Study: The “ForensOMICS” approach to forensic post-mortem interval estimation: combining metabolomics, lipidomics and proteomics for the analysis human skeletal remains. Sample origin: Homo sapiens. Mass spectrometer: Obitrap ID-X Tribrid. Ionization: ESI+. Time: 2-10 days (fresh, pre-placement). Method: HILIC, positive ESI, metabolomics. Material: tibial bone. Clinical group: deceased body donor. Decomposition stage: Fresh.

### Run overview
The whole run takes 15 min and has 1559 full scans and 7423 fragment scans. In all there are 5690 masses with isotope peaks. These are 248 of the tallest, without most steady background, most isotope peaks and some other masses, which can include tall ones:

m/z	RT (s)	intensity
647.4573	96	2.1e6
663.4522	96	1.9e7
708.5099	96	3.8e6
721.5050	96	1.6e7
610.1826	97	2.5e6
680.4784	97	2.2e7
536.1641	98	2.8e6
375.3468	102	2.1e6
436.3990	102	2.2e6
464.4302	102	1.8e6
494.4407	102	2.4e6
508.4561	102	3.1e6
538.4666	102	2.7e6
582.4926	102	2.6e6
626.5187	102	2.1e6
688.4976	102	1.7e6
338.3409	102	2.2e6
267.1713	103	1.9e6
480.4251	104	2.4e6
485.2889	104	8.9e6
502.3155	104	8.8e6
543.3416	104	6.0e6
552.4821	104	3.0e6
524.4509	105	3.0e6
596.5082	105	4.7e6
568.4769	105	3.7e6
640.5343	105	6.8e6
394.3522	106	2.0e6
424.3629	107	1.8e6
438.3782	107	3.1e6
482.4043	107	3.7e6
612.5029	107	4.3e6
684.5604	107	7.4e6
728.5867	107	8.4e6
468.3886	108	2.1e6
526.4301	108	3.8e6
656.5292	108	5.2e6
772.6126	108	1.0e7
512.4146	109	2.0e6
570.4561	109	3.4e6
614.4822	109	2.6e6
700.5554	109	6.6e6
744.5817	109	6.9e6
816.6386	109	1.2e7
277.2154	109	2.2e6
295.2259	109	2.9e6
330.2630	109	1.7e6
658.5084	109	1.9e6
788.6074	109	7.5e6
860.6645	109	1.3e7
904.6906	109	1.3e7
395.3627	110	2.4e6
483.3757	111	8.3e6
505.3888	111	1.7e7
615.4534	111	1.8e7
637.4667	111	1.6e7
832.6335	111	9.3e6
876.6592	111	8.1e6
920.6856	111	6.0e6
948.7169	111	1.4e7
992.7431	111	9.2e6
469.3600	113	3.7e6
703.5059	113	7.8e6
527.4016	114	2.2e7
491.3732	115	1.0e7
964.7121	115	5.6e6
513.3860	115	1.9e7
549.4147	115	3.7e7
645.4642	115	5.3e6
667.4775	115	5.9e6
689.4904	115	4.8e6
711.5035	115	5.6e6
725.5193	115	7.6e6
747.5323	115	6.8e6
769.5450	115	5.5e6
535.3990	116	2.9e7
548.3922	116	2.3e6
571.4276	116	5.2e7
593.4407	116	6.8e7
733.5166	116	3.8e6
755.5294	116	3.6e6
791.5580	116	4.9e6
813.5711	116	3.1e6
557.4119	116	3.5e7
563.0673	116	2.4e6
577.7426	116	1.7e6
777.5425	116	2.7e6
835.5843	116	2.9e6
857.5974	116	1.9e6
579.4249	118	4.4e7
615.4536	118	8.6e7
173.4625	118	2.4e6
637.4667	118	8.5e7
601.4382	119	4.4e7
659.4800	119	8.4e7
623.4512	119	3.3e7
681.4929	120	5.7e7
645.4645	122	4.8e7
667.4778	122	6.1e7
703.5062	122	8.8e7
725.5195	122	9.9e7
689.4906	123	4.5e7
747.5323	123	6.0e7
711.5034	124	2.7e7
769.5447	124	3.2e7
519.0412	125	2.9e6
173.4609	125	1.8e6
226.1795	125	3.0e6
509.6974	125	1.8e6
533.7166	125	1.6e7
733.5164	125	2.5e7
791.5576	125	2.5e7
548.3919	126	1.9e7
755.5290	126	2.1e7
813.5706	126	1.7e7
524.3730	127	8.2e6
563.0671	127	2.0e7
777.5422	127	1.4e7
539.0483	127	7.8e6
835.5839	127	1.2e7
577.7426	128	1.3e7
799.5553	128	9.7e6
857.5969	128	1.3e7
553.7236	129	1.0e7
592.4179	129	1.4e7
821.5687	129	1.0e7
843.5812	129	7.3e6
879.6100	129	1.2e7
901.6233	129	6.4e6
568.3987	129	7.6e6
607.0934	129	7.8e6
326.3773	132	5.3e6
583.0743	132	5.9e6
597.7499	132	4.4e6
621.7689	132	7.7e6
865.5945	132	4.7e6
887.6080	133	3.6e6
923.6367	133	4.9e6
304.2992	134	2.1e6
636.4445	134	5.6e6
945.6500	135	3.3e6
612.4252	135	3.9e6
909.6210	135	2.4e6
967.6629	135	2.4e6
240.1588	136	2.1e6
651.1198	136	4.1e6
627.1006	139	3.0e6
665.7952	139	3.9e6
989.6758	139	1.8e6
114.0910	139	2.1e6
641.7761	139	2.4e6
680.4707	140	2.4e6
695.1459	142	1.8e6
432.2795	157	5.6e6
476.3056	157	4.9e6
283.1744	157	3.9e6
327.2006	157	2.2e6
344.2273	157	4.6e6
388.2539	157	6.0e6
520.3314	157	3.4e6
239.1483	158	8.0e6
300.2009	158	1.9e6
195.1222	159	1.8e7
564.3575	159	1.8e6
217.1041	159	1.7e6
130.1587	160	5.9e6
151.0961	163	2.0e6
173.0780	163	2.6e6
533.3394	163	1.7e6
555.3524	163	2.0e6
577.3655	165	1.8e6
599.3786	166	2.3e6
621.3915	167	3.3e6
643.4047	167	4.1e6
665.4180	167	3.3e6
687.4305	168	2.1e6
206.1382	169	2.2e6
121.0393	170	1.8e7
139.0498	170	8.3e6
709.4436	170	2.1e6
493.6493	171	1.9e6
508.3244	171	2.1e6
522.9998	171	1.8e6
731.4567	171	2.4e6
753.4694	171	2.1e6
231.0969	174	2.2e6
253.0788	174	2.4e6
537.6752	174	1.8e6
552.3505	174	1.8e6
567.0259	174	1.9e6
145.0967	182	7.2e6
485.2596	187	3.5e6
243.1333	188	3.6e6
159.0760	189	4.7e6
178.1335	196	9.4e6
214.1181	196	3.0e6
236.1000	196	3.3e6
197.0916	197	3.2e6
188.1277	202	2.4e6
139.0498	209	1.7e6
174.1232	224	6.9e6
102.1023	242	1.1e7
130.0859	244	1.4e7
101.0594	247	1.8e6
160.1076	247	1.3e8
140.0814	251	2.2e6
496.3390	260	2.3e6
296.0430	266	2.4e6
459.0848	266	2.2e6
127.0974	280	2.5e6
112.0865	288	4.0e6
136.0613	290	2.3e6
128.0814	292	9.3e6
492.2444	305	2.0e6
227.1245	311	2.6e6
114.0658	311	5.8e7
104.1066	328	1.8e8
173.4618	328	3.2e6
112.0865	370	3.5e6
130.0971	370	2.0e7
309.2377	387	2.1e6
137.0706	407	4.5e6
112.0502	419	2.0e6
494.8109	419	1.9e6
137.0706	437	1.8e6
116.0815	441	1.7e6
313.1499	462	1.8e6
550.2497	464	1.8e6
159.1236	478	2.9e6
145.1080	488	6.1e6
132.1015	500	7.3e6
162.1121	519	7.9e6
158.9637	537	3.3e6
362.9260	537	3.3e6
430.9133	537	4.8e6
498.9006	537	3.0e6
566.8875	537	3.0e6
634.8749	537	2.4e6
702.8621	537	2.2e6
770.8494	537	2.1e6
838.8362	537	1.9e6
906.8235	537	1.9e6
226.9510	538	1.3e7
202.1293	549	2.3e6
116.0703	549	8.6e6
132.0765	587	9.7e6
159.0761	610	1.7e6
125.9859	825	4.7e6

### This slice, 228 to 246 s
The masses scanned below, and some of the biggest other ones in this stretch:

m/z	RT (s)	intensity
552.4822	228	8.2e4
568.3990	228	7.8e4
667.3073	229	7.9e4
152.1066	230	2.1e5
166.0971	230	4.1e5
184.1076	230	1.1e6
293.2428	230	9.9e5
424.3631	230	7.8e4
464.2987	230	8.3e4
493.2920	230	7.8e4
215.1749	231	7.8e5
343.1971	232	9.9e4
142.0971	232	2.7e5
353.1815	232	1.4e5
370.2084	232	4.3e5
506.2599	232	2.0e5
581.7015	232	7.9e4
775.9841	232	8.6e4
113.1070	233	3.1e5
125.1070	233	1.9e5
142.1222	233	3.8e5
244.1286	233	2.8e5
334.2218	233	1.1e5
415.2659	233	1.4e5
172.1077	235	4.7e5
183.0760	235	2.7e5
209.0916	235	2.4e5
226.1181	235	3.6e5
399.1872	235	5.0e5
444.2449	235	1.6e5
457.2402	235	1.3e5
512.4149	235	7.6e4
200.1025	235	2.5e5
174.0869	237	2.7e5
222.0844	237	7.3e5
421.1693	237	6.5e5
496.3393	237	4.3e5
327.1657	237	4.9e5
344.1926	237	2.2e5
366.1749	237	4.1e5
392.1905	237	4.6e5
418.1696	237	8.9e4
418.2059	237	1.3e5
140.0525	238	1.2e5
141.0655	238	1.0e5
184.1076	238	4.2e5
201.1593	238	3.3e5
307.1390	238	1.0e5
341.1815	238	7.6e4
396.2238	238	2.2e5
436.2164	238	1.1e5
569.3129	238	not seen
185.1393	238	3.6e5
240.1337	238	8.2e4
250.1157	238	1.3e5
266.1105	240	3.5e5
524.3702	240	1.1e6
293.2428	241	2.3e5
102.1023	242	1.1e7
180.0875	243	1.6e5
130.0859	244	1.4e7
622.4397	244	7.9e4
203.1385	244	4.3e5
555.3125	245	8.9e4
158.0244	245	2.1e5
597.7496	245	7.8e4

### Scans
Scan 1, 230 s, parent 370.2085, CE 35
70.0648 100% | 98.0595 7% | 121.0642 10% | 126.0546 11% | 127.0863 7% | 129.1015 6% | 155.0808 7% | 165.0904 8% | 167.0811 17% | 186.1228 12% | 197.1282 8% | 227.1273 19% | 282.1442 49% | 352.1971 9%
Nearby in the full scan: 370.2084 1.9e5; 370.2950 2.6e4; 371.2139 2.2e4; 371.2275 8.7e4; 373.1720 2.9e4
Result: No confident formula. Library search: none.

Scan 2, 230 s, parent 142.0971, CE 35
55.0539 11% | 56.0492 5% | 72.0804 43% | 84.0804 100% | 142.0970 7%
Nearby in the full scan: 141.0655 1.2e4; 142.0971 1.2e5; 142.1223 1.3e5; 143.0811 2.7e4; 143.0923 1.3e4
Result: Ion C6H12N3O+, likely [M+H]+ of C6H11N3O; structure open. The spectrum may be mixed.
Peak formulas, by exact mass: 55.0539: C4H7+ | 56.0492: C3H6N+ | 72.0804: C4H10N+ | 84.0804: C5H10N+ | 142.0970: C6H12N3O+ (precursor)
Ranked candidates for C6H11N3O [M+H]+: 2-amino-4-propan-2-yl-1,4-dihydroimidazol-5-one, CC(C)C1N=C(N)NC1=O, p=0.04 | 2-amino-4-propyl-1,4-dihydroimidazol-5-one, CCCC1N=C(N)NC1=O, p=0.03 | 4-amino-5-ethyl-5-methyl-1H-imidazol-2-one, CCC1(C)NC(=O)N=C1N, p=0.03 | 2-amino-4-ethyl-4-methyl-1H-imidazol-5-one, CCC1(C)N=C(N)NC1=O, p=0.03 | other, p=0.87

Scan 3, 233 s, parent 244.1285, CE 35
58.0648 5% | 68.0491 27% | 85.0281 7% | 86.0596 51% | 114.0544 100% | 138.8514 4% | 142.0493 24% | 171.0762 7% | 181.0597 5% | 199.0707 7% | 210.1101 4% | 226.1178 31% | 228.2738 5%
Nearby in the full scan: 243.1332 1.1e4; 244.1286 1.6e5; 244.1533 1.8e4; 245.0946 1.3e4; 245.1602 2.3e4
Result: Ion formula C10H18N3O4+; adduct and structure open. Class: Carboxylic acids and derivatives.
Peak formulas, by exact mass: 58.0648: C3H8N+ | 68.0491: C4H6N+ | 85.0281: C4H5O2+ | 86.0596: C4H8NO+ | 114.0544: C5H8NO2+ | 142.0493: C6H8NO3+ | 171.0762: C7H11N2O3+ | 181.0597: C8H9N2O3+ | 199.0707: C8H11N2O4+ | 226.1178: C10H16N3O3+

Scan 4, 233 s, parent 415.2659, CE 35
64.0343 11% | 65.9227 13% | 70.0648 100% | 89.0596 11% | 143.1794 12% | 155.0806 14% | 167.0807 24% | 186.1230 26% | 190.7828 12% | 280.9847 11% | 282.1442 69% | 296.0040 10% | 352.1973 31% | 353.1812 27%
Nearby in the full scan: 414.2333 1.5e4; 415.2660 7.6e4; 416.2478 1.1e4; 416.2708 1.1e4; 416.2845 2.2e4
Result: No confident formula. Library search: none.

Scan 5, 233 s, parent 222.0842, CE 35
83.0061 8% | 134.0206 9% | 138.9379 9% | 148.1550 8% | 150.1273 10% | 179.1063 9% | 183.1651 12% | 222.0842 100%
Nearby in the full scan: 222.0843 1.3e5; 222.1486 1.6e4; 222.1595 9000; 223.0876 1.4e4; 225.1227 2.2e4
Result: Ion formula C8H13N3NaO3+; adduct and structure open. This ion alone may not settle the call.

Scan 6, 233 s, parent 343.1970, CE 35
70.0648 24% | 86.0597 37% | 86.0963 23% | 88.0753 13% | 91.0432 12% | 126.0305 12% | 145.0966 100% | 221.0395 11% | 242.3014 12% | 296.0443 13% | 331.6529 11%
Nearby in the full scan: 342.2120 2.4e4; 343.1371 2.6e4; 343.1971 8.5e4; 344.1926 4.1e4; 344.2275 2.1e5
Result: Tentative composition C15H27N4O5+. The call may need more than this one scan.
Peak formulas, by exact mass: 70.0648: C4H8N+ | 86.0597: C4H8NO+ | 86.0963: C5H12N+ | 88.0753: C4H10NO+ | 126.0305: C6H6O3+• | 145.0966: C6H13N2O2+
Ranked candidates for C15H26N4O5 [M+H]+: Asn-Ile-Pro, CCC(C)C(NC(=O)C(N)CC(N)=O)C(=O)N1CCCC1C(=O)O, p=0.19 | other, p=0.81

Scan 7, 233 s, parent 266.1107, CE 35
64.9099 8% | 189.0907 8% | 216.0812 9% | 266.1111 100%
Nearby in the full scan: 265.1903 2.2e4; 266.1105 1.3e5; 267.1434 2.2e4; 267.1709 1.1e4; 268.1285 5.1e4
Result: Ion formula C10H17N3NaO4+; adduct and structure open. This ion alone may not settle the call.

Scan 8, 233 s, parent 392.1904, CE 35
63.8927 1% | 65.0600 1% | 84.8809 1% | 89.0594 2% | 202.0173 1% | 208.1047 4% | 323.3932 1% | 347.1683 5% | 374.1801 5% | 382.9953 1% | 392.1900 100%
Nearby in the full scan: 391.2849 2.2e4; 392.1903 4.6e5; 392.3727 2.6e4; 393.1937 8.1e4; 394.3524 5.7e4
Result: Tentative composition C16H27N5NaO5+.
Peak formulas, by exact mass: 89.0594: C4H9O2+ | 208.1047: C8H15N3NaO2+ | 347.1683: C15H24N4NaO4+ | 392.1900: C16H27N5NaO5+ (precursor)

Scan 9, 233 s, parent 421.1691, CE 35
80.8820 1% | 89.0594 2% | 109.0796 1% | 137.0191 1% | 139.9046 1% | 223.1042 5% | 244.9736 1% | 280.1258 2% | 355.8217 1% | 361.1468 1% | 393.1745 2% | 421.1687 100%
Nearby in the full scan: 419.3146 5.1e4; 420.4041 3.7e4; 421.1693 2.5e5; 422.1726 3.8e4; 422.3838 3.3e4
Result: Tentative composition C17H26N4NaO7+. This ion alone may not settle the call.
Peak formulas, by exact mass: 89.0594: C4H9O2+ | 137.0191: C2H5N2O5+ | 223.1042: C9H16N2NaO3+ | 280.1258: C11H19N3NaO4+ | 361.1468: C15H22N4NaO5+ | 421.1687: C17H26N4NaO7+ (precursor)

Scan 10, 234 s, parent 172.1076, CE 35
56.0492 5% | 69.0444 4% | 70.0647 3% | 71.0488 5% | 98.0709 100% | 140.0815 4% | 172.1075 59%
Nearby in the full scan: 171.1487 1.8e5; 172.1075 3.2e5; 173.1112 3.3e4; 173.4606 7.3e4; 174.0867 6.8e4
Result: Ion C7H14N3O2+, likely [M+H]+ of C7H13N3O2; structure open.
Peak formulas, by exact mass: 56.0492: C3H6N+ | 69.0444: C3H5N2+ | 71.0488: C4H7O+ | 98.0709: C4H8N3+ | 140.0815: C6H10N3O+ | 172.1075: C7H14N3O2+ (precursor)

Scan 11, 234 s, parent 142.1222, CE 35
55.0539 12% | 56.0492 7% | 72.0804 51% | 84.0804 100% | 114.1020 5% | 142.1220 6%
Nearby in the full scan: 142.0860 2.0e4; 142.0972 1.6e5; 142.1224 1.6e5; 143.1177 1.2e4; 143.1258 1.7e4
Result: Ion formula C8H16NO+; adduct and structure open. May be an in-source fragment.
Peak formulas, by exact mass: 55.0539: C4H7+ | 56.0492: C3H6N+ | 72.0804: C4H10N+ | 84.0804: C5H10N+ | 142.1220: C8H16NO+ (precursor)

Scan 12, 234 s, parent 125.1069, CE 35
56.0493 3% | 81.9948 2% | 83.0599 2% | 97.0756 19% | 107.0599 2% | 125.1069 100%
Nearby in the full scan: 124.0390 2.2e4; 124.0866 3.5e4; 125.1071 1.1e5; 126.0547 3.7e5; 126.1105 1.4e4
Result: Ion formula C7H13N2+; adduct and structure open.
Peak formulas, by exact mass: 56.0493: C3H6N+ | 83.0599: C4H7N2+ | 97.0756: C5H9N2+ | 125.1069: C7H13N2+ (precursor)

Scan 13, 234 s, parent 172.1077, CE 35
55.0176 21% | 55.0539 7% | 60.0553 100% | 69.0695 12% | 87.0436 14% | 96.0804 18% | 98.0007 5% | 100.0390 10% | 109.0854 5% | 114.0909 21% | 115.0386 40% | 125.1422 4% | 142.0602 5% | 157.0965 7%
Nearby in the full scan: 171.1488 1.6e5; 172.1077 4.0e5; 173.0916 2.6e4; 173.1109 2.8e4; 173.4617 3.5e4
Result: Ion C7H14N3O2+, likely [M+H]+ of C7H13N3O2; structure open.
Peak formulas, by exact mass: 55.0176: C3H3O+ | 55.0539: C4H7+ | 69.0695: C5H9+ | 87.0436: C4H7O2+ | 96.0804: C6H10N+ | 100.0390: C4H6NO2+ | 114.0909: C6H12NO+ | 142.0602: C5H8N3O2+

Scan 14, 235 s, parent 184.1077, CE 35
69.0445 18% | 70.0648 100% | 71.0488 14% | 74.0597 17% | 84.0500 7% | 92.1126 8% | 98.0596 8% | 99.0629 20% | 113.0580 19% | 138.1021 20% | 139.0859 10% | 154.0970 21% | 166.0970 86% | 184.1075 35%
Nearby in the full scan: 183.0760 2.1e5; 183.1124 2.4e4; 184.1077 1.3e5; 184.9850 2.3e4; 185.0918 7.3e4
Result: Ion formula C8H14N3O2+; adduct and structure open. A better scan would help confirm this.
Peak formulas, by exact mass: 69.0445: C3H5N2+ | 70.0648: C4H8N+ | 71.0488: C4H7O+ | 74.0597: C3H8NO+ | 98.0596: C5H8NO+ | 138.1021: C7H12N3+ | 139.0859: C7H11N2O+ | 154.0970: C7H12N3O+ | 166.0970: C8H12N3O+ | 184.1075: C8H14N3O2+ (precursor)

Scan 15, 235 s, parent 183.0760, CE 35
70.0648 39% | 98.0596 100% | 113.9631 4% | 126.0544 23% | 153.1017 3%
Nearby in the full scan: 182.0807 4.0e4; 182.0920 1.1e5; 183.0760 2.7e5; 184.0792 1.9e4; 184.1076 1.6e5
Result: Ion formula C8H11N2O3+; adduct and structure open.
Peak formulas, by exact mass: 70.0648: C4H8N+ | 98.0596: C5H8NO+ | 126.0544: C6H8NO2+

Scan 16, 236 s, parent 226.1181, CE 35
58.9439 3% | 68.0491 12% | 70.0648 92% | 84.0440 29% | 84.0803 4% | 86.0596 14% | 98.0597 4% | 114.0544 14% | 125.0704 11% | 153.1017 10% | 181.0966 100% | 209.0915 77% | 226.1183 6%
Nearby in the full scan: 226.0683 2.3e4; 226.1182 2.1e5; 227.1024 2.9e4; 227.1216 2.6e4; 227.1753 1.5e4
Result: Ion formula C10H16N3O3+; adduct and structure open. Class: Carboxylic acids and derivatives.
Peak formulas, by exact mass: 68.0491: C4H6N+ | 70.0648: C4H8N+ | 84.0440: C4H6NO+ | 86.0596: C4H8NO+ | 114.0544: C5H8NO2+ | 125.0704: C6H9N2O+ | 153.1017: C8H13N2O+ | 181.0966: C9H13N2O2+ | 209.0915: C10H13N2O3+ | 226.1183: C10H16N3O3+ (precursor)

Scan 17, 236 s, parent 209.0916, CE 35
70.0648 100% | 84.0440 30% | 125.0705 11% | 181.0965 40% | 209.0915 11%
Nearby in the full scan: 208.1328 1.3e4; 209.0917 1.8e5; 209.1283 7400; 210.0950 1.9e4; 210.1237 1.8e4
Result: Comes out with scan 16, which has this ion among its fragments, so it may be a piece formed before the scan. From this scan alone: Ion formula C10H13N2O3+; adduct and structure open. Class: Carboxylic acids and derivatives.
Peak formulas, by exact mass: 70.0648: C4H8N+ | 84.0440: C4H6NO+ | 125.0705: C6H9N2O+ | 181.0965: C9H13N2O2+ | 209.0915: C10H13N2O3+ (precursor)
Ranked candidates: 1,7-diazatricyclo[7.3.0.03,7]dodecane-2,6,8-trione, O=C1C2CCC(=O)N2C(=O)C2CCCN12 as [M+H]+, p=0.21 | Cyclo(Pro-Glu), O=C(O)CCC1NC(=O)C2CCCN2C1=O as [M+H-H2O]+, p=0.10 | PyroGlu-Pro, O=C1CCC(C(=O)N2CCCC2C(=O)O)N1 as [M+H-H2O]+, p=0.06 | other, p=0.63

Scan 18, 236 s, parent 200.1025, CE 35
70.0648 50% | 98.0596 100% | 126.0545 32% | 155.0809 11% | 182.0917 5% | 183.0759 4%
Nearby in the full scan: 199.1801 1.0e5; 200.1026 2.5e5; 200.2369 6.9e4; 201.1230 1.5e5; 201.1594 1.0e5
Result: Ion formula C8H14N3O3+; adduct and structure open. Class: Carboxylic acids and derivatives.
Peak formulas, by exact mass: 70.0648: C4H8N+ | 98.0596: C5H8NO+ | 126.0545: C6H8NO2+ | 155.0809: C7H11N2O2+ | 182.0917: C8H12N3O2+ | 183.0759: C8H11N2O3+

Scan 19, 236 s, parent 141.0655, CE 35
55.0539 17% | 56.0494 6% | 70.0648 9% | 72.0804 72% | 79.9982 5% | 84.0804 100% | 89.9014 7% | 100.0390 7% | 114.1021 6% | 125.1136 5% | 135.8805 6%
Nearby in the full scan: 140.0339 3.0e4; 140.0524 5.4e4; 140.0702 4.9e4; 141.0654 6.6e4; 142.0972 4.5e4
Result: Tentative composition C6H9N2O2+. Much of the strong signal is not assigned to this ion.

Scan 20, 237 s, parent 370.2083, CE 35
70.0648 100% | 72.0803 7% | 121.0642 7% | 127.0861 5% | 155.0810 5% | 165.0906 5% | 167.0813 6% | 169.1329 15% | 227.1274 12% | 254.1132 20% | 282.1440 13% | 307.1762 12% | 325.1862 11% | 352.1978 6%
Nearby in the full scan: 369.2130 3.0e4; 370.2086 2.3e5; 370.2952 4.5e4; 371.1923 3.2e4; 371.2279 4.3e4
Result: Precursor loses CH3NO to 325.1862. No confident formula. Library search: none.

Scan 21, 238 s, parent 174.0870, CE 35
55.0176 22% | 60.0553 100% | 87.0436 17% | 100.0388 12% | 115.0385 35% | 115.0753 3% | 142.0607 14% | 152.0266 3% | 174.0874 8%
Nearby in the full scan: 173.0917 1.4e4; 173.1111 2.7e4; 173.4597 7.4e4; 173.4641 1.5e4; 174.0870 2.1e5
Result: Ion C6H12N3O3+, likely [M+H]+ of C6H11N3O3; structure open.
Peak formulas, by exact mass: 55.0176: C3H3O+ | 87.0436: C4H7O2+ | 100.0388: C4H6NO2+ | 115.0385: C5H7O3+ | 142.0607: C5H8N3O2+ | 174.0874: C6H12N3O3+ (precursor)

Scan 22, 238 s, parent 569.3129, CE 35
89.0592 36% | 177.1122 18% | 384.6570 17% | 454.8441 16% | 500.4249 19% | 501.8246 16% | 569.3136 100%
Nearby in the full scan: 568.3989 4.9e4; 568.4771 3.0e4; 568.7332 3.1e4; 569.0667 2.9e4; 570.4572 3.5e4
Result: [M+Na]+ of C24H50O13, probably dodecaethylene glycol, OCCOCCOCCOCCOCCOCCOCCOCCOCCOCCOCCOCCO.

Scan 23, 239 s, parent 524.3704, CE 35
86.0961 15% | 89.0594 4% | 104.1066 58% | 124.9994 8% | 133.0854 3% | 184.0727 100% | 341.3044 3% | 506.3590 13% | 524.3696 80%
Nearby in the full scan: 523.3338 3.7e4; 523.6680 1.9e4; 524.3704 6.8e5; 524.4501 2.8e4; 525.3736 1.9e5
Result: Fragments are those of a lysophosphatidylcholine. Mass fits LPC 18:0, C26H54NO7P, as [M+H]+.
Peak formulas, by exact mass: 86.0961: C5H12N+ | 104.1066: C5H14NO+ | 124.9994: C2H6O4P+ | 184.0727: C5H15NO4P+ | 506.3590: C26H53NO6P+ | 524.3696: C26H55NO7P+ (precursor)

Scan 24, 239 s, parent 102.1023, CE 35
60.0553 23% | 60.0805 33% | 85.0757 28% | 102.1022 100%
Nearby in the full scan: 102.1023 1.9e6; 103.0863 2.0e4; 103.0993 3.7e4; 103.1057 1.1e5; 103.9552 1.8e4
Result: [M+H]+ of C4H11N3; best candidate, uncertain: 2-propylguanidine, CCCN=C(N)N. Class: Organonitrogen compounds.
Peak formulas, by exact mass: 60.0805: C3H10N+ | 85.0757: C4H9N2+ | 102.1022: C4H12N3+ (precursor)
Ranked candidates for C4H11N3 [M+H]+: 2-propylguanidine, CCCN=C(N)N, p=0.53 | other, p=0.47

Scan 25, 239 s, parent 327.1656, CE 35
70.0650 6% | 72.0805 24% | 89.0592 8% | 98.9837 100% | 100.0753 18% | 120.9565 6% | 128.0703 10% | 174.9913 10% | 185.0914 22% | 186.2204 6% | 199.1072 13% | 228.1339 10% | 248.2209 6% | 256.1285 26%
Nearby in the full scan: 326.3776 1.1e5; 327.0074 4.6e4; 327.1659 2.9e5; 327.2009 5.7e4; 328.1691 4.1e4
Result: No confident formula. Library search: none.

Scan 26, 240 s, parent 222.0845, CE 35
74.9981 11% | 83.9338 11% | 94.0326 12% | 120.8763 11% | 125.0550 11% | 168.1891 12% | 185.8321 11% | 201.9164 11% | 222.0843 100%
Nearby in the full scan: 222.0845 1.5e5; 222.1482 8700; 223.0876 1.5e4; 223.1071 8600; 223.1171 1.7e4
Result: Comes out with scan 18, and together they fit one molecule, C8H13N3O3, as [M+H]+ there and [M+Na]+ here. That would make the ion C8H13N3NaO3+.

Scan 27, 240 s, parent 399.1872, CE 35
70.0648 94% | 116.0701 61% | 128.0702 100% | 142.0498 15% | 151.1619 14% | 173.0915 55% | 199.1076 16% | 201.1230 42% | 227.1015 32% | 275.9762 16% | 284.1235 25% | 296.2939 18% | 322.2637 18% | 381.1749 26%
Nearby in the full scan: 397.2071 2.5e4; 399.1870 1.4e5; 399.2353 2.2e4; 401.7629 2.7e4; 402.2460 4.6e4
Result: Tentative composition C17H27N4O7+.
Peak formulas, by exact mass: 70.0648: C4H8N+ | 116.0701: C5H10NO2+ | 128.0702: C6H10NO2+ | 142.0498: C6H8NO3+ | 173.0915: C7H13N2O3+ | 199.1076: C9H15N2O3+ | 201.1230: C9H17N2O3+ | 227.1015: C10H15N2O4+ | 284.1235: C12H18N3O5+ | 381.1749: C17H25N4O6+

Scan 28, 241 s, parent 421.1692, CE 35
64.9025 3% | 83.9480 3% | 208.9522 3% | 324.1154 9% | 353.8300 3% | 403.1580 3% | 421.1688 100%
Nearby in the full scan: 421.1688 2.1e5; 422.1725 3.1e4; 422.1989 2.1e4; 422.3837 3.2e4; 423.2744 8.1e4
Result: Ion C17H26N4NaO7+, likely [M+Na]+ of C17H26N4O7; structure open. Class: Polypeptides. This ion alone may not settle the call.
Peak formulas, by exact mass: 324.1154: C12H19N3NaO6+ | 403.1580: C17H24N4NaO6+ | 421.1688: C17H26N4NaO7+ (precursor)

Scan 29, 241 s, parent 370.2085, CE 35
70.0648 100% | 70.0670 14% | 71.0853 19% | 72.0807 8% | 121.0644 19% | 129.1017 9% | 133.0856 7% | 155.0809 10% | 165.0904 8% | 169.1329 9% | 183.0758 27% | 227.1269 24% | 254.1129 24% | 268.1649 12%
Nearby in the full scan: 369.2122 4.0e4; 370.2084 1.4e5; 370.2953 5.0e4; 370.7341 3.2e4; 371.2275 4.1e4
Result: No confident formula. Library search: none.

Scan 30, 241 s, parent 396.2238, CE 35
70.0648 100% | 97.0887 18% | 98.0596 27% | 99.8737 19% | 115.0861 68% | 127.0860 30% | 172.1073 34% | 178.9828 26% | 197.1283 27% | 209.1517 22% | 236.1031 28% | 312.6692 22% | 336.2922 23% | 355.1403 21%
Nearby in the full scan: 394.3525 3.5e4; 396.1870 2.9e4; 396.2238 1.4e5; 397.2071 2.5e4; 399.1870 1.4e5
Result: Ion C18H30N5O5+, likely [M+H]+ of C18H29N5O5; structure open. Class: Polypeptides.
Peak formulas, by exact mass: 70.0648: C4H8N+ | 98.0596: C5H8NO+ | 115.0861: C5H11N2O+ | 127.0860: C6H11N2O+ | 172.1073: C7H14N3O2+ | 197.1283: C10H17N2O2+ | 209.1517: C11H19N3O+• | 236.1031: C13H16O4+•

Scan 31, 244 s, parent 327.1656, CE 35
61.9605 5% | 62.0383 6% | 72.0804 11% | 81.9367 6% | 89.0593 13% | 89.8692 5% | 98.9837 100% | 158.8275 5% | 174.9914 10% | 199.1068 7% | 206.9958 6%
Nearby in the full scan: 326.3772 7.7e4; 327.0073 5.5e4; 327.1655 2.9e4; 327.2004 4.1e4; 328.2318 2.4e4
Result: No confident formula. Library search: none. The spectrum may be mixed.

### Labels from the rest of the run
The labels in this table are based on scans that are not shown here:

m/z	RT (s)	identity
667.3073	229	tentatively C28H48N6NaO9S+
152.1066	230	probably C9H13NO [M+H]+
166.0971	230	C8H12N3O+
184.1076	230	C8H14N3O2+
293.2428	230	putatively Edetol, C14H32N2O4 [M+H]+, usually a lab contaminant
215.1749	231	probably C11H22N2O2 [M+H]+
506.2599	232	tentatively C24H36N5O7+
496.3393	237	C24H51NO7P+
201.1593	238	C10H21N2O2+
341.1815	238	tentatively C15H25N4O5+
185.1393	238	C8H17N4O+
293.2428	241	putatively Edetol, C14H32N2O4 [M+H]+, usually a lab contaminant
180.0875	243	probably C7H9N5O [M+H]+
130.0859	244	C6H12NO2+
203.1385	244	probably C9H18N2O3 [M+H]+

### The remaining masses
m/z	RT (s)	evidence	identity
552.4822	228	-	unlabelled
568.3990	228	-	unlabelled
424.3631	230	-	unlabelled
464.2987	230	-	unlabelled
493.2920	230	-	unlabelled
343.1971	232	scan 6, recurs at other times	tentatively C15H27N4O5+ (perhaps background, or a peak's tail)
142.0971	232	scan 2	probably C6H11N3O [M+H]+ (the spectrum may be mixed)
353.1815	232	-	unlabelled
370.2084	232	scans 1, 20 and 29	unlabelled
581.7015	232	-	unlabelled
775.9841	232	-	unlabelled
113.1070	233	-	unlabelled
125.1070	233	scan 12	C7H13N2+
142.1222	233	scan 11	C8H16NO+
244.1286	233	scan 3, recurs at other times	C10H18N3O4+ (perhaps background, or a peak's tail)
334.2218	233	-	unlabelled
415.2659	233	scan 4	unlabelled
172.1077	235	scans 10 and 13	probably C7H13N3O2 [M+H]+
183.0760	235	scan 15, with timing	probably [M+H-NH3]+ of the molecule that gives 200.1025 (C8H13N3O3)
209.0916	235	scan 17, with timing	C10H13N2O3+, probably an in-source fragment of the molecule that gives 226.1181 (C10H16N3O3+)
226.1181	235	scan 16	C10H16N3O3+
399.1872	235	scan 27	tentatively C17H27N4O7+
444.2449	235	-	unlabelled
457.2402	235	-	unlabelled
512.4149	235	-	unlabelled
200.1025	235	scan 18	C8H14N3O3+, which with 222.0844 and 183.0760 fits [M+H]+ of C8H13N3O3
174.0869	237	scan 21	probably C6H11N3O3 [M+H]+
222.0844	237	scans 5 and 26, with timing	probably [M+Na]+ of the molecule that gives 200.1025 (C8H13N3O3)
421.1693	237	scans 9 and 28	probably C17H26N4O7 [M+Na]+
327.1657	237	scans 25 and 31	unlabelled
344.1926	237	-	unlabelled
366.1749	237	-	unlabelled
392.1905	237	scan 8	tentatively C16H27N5NaO5+
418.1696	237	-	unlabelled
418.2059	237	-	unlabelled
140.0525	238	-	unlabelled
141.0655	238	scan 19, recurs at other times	tentatively C6H9N2O2+ (the spectrum may be mixed) (perhaps background, or a peak's tail)
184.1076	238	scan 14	probably C8H14N3O2+
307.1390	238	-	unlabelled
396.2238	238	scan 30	probably C18H29N5O5 [M+H]+
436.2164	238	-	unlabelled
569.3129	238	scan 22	likely dodecaethylene glycol, C24H50O13 [M+Na]+, usually a lab contaminant (not in the survey scan, so doubtful)
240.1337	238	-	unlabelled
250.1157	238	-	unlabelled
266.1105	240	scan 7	probably C10H17N3NaO4+
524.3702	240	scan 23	LPC 18:0, C26H54NO7P [M+H]+
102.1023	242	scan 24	tentatively 2-propylguanidine, C4H11N3 [M+H]+
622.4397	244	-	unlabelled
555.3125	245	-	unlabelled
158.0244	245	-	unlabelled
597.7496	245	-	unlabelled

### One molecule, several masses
- At 235 s, 3 masses probably come from one molecule, C8H13N3O3: 200.1025 [M+H]+, 222.0844 [M+Na]+ and 183.0760 [M+H-NH3]+.